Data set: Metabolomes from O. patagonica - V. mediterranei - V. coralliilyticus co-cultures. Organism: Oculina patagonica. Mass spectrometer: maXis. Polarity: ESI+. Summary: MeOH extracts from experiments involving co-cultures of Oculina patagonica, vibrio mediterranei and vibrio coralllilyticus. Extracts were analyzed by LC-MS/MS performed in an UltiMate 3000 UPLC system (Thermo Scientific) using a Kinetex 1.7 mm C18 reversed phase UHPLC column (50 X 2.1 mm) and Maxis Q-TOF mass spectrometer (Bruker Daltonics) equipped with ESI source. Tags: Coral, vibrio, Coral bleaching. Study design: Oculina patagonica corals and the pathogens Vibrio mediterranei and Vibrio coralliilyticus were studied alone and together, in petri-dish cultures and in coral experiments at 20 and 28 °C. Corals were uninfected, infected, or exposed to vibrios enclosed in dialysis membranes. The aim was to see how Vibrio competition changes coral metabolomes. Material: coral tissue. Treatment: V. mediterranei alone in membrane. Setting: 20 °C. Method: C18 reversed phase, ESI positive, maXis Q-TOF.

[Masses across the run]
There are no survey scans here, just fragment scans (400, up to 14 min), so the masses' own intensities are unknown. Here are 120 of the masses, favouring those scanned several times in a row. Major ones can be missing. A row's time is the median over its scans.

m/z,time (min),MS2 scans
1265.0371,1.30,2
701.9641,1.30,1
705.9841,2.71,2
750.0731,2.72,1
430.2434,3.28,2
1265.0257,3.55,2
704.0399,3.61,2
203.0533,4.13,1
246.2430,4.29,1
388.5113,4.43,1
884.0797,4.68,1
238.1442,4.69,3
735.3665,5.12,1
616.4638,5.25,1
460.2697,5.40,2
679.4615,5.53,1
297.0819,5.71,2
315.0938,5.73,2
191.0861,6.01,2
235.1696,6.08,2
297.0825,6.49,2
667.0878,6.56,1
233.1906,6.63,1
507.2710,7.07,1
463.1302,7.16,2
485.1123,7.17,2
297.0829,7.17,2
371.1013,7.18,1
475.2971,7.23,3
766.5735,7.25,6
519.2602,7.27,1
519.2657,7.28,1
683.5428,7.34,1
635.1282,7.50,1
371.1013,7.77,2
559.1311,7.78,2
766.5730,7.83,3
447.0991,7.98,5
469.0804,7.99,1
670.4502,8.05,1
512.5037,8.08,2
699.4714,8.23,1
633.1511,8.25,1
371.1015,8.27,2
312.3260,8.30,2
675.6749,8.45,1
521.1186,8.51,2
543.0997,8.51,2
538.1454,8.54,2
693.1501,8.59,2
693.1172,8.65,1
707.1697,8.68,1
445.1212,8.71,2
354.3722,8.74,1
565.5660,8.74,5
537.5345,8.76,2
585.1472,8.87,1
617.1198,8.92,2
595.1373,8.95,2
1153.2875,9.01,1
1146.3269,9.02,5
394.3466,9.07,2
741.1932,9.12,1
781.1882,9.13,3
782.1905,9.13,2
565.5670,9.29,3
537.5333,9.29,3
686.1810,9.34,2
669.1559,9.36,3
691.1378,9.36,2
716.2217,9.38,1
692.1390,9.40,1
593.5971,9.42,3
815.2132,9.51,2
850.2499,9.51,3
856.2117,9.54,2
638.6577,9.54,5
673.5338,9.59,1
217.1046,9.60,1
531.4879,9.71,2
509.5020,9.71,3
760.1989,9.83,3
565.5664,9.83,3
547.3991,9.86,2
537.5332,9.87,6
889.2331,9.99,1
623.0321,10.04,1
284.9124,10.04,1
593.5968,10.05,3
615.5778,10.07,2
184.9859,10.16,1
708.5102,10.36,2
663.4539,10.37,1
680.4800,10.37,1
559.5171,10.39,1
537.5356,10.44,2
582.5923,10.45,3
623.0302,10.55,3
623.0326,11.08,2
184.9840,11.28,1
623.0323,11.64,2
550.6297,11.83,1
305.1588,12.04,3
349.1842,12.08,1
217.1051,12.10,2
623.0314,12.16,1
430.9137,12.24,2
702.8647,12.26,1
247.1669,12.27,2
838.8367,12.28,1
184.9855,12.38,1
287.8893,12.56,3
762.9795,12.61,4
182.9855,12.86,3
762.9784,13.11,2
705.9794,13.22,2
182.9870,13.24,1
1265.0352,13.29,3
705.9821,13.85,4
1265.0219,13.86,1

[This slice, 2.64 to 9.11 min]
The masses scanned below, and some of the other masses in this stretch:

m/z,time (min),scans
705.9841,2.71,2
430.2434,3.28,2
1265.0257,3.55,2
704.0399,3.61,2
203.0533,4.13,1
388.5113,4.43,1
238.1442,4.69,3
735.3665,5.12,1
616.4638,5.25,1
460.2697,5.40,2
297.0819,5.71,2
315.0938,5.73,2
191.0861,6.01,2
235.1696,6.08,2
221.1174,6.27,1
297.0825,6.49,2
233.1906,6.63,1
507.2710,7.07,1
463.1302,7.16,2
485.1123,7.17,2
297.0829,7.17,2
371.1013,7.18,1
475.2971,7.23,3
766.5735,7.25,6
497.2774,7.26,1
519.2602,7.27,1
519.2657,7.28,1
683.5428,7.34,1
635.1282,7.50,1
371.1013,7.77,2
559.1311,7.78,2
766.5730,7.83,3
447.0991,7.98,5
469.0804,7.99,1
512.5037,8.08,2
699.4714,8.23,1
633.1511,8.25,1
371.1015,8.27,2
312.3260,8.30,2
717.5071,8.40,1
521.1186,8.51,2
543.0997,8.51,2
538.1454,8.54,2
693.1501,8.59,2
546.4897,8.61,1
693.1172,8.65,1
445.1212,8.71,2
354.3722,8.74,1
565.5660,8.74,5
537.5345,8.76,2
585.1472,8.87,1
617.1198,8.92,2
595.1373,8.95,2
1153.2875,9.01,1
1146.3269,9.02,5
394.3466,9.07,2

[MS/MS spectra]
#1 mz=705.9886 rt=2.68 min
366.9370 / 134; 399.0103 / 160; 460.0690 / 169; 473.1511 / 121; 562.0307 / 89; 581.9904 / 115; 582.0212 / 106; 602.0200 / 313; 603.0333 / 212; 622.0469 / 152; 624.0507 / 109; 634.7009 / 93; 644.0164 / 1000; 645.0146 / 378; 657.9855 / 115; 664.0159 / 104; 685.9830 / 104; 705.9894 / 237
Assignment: Precursor loses HF to 685.9830, CH4S to 657.9855.

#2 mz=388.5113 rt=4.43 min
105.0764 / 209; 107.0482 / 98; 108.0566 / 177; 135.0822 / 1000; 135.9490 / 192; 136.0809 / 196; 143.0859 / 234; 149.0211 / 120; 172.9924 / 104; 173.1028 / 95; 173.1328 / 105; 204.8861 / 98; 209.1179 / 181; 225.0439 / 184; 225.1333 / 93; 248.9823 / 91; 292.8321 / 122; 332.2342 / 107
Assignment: Small ions: 173.1328 C13H17+, 143.0859 C11H11+.

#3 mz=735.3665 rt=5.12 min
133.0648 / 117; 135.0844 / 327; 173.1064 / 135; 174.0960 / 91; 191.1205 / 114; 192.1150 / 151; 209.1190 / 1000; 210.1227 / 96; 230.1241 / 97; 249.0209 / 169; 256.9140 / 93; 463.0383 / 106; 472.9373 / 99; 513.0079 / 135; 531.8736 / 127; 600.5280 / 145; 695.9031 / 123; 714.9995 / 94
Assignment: Tentative composition C42H55O11+. A better scan would help confirm this. Much of the strong signal is not assigned to this ion.

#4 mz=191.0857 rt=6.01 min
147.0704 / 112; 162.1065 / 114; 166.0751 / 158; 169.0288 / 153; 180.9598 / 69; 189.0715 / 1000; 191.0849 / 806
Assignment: Ranked ion formulas (unconfirmed): C15H11+ 0.80.

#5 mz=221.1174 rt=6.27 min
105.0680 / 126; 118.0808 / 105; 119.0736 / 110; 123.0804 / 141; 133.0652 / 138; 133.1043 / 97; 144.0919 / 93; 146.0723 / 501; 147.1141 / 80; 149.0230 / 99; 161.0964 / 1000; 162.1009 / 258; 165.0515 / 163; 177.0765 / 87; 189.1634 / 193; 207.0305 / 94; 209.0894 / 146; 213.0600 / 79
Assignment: Fragment formulas: 161.0964 C11H13O+, 149.0230 C8H5O3+, 133.0652 C9H9O+, 123.0804 C8H11O+. Composition C13H17O3+; not identified further. (p = 0.93)

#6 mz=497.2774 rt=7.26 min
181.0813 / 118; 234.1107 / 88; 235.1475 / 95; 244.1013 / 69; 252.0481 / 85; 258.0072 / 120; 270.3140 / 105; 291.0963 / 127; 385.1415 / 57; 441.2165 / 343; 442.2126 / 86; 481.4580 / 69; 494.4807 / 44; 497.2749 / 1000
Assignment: Precursor loses C4H8 to 441.2165. Composition C28H43NaO4P+; not identified further. Another ion of the same compound would help confirm this.

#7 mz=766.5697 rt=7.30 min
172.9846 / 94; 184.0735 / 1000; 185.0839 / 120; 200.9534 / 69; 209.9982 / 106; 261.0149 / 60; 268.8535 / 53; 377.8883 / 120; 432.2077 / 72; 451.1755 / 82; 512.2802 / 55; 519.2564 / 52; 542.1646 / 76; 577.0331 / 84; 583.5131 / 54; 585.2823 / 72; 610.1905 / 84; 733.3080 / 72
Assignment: Assigned ions: 261.0149 C9H10O7P+, 184.0735 C5H15NO4P+, 172.9846 C2H6O7P+. Level 3: PC O-36:5 | C44H80NO7P | [M+H]+.

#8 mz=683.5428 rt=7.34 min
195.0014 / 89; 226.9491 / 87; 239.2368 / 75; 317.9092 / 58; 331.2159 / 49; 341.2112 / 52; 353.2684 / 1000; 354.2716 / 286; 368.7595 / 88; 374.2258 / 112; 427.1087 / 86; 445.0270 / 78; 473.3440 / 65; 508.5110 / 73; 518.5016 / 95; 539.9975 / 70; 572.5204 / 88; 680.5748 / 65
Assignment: A weak lead: MG 16:0, C19H38O4, [2M+Na]+. Another ion of the same compound would help confirm this. (p = 0.50)

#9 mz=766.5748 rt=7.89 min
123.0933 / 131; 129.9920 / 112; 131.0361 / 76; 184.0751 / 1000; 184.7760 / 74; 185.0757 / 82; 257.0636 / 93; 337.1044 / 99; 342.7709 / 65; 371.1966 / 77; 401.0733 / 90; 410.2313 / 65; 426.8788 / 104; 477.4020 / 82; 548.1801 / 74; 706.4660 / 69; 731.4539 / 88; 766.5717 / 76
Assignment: ether phosphatidylcholine; PC O-36:5; C44H80NO7P; [M+H]+. Sum composition; the individual chains are not resolved.

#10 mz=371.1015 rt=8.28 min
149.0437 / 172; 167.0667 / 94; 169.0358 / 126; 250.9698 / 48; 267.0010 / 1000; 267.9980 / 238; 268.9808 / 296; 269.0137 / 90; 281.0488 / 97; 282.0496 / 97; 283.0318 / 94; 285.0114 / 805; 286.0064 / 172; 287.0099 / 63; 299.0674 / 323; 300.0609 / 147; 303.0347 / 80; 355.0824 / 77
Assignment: Reads as siloxane background ion. (p = 0.95)

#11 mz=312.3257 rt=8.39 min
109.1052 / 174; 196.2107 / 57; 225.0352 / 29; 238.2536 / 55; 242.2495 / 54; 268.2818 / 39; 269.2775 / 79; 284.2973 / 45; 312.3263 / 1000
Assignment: Fragment formulas: 284.2973 C18H38NO+, 242.2495 C15H32NO+, 238.2536 C16H32N+. Tentative composition C20H42NO+.

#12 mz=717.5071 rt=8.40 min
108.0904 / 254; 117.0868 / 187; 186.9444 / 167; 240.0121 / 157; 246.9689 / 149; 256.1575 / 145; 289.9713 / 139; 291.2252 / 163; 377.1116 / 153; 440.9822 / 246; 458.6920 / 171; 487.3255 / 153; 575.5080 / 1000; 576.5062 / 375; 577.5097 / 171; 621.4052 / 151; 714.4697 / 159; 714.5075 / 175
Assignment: Tentative composition C39H74O9P+.

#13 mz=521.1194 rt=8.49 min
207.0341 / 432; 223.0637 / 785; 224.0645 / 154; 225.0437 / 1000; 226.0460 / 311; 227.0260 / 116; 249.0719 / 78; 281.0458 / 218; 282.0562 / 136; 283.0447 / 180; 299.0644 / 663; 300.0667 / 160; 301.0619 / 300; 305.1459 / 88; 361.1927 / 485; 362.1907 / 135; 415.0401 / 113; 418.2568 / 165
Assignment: Reads as siloxane background ion. (p = 0.95)

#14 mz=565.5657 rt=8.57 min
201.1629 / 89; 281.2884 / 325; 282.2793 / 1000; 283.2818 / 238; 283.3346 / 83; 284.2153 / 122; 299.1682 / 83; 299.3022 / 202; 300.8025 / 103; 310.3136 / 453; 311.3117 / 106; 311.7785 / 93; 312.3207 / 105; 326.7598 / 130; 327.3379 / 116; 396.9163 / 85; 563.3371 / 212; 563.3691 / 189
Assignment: Tentative composition C36H73N2O2+. Much of the strong signal is not assigned to this ion.

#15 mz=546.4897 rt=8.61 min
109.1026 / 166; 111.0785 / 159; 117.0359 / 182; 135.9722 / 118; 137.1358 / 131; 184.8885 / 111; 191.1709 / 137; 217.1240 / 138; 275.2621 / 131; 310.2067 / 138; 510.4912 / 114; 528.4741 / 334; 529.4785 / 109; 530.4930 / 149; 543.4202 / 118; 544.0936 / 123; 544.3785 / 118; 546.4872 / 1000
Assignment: Fragments: 528.4741 C35H62NO2+, 217.1240 C14H17O2+, 109.1026 C8H13+. Tentative composition C35H64NO3+.

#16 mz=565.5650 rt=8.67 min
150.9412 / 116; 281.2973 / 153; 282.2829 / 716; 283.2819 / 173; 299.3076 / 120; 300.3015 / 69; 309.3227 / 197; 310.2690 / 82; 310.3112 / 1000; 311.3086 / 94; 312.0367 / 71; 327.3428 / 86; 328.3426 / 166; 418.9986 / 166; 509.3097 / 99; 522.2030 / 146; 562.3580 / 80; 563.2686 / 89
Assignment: Composition C36H73N2O2+; not identified further. A better scan would help confirm this. Much of the strong signal is not assigned to this ion.

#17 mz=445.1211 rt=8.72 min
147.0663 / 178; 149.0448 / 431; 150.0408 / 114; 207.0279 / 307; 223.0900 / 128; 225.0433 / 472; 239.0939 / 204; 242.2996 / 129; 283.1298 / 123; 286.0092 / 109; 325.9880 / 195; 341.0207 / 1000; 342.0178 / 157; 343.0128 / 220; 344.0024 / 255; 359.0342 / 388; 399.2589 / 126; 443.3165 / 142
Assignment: Reads as siloxane background ion. A better scan would help confirm this. (p = 0.93)

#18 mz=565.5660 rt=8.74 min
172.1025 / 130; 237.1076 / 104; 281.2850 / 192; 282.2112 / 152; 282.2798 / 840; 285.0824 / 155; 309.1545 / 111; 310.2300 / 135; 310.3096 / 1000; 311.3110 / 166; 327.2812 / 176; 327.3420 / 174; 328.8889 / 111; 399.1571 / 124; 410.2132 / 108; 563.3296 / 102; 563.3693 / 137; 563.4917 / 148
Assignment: Tentative composition C36H73N2O2+.

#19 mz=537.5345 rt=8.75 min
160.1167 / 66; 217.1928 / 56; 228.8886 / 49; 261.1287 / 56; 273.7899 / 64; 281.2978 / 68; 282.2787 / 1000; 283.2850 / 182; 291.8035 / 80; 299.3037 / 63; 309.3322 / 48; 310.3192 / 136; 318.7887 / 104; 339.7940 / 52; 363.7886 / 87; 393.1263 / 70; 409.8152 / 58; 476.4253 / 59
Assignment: Ranked ion formulas (unconfirmed): C34H69N2O2+ 0.26.

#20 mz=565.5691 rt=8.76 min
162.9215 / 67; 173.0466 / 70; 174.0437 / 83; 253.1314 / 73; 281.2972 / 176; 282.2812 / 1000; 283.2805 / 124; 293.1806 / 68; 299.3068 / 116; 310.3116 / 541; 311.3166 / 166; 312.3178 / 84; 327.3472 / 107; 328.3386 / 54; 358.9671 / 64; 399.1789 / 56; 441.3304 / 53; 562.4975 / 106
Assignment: Likely N-[2-(hexadecanoylamino)ethyl]octadecanamide, CCCCCCCCCCCCCCCCCC(=O)NCCNC(=O)CCCCCCCCCCCCCCC or a close isomer (C36H72N2O2, [M+H]+). (p = 0.76) Likely class: Fatty Acyls.

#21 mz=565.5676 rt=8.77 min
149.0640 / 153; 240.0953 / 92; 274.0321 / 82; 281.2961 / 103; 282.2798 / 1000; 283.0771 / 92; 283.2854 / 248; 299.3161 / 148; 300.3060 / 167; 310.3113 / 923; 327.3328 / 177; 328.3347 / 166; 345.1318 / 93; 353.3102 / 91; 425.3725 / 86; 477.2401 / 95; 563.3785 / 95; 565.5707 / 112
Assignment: Likely N-[2-(hexadecanoylamino)ethyl]octadecanamide, CCCCCCCCCCCCCCCCCC(=O)NCCNC(=O)CCCCCCCCCCCCCCC or a close isomer (C36H72N2O2, [M+H]+). (p = 0.74) Likely class: Fatty Acyls. A better scan would help confirm this.

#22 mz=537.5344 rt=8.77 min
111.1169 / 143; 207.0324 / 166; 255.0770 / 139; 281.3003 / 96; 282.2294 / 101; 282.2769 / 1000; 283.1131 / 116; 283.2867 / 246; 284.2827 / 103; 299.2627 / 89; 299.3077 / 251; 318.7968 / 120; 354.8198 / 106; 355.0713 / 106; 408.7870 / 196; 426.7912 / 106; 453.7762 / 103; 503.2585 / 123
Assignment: Peaks explained: 299.3077 C18H39N2O+, 111.1169 C8H15+. Tentative composition C34H69N2O2+.

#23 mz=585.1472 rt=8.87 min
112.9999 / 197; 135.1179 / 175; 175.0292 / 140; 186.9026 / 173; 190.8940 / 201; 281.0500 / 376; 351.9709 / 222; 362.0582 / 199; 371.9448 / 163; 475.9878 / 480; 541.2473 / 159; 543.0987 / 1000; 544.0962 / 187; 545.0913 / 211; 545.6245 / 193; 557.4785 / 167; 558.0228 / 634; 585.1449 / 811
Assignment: Precursor loses C3H6 to 543.0987. Small ions: 135.1179 C10H15+.

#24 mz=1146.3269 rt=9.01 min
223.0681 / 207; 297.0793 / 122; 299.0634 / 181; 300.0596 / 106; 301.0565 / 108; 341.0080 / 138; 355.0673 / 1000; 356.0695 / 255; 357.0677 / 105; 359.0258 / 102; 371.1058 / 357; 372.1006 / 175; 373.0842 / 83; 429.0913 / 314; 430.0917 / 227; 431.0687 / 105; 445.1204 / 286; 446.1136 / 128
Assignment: Reads as siloxane background ion. A better scan would help confirm this. (p = 0.93)

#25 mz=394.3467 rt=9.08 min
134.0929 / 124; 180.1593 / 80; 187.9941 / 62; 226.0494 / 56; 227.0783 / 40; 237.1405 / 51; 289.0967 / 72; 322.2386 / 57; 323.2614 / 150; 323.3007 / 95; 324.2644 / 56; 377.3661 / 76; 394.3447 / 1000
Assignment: Composition C28H44N+; not identified further. A better scan would help confirm this.

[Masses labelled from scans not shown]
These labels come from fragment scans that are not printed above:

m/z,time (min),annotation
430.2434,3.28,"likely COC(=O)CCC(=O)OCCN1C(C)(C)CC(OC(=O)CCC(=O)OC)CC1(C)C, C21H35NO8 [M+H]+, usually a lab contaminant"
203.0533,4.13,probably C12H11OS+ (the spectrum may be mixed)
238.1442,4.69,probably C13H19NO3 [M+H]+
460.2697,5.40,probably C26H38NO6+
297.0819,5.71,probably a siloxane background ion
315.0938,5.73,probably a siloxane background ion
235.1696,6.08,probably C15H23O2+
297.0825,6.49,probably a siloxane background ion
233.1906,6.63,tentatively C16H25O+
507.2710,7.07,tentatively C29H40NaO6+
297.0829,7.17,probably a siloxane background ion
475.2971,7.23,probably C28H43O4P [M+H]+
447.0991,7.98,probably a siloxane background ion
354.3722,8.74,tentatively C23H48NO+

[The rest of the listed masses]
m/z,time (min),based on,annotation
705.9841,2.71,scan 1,no label
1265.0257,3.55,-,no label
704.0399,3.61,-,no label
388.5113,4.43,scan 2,no label
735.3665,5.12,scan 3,tentatively C42H55O11+ (the spectrum may be mixed)
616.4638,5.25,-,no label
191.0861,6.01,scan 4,no label
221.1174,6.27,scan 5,C13H17O3+
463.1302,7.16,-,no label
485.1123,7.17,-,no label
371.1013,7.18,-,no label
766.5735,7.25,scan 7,"PC O-36:5, C44H80NO7P [M+H]+"
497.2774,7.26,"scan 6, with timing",probably [M+Na]+ of the molecule that gives 475.2971 (C28H43O4P)
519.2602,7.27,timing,probably [M+2Na-H]+ of the molecule that gives 475.2971 (C28H43O4P)
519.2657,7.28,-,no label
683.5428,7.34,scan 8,"tentatively MG 16:0, C19H38O4 [2M+Na]+"
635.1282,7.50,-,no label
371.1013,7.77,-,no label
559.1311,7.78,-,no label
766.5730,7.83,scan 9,"PC O-36:5, C44H80NO7P [M+H]+"
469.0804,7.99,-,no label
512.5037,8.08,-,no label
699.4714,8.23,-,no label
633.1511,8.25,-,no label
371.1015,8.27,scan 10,probably a siloxane background ion
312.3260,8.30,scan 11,tentatively C20H42NO+
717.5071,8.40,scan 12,tentatively C39H74O9P+
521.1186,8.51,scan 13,probably a siloxane background ion
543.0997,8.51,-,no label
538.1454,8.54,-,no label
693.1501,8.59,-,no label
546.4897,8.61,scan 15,tentatively C35H64NO3+
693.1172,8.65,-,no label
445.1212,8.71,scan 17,probably a siloxane background ion
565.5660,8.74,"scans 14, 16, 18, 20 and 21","likely N-[2-(hexadecanoylamino)ethyl]octadecanamide or an isomer, C36H72N2O2 [M+H]+, usually a lab contaminant"
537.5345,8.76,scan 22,tentatively C34H69N2O2+
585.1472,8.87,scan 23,no label
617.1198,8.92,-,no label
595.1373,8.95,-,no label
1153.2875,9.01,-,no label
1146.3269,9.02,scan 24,probably a siloxane background ion
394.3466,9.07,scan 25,probably C28H44N+

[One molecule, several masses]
- At 7.23 min, 3 masses probably come from one molecule, C28H43O4P: 475.2971 [M+H]+, 497.2774 [M+Na]+ and 519.2602 [M+2Na-H]+.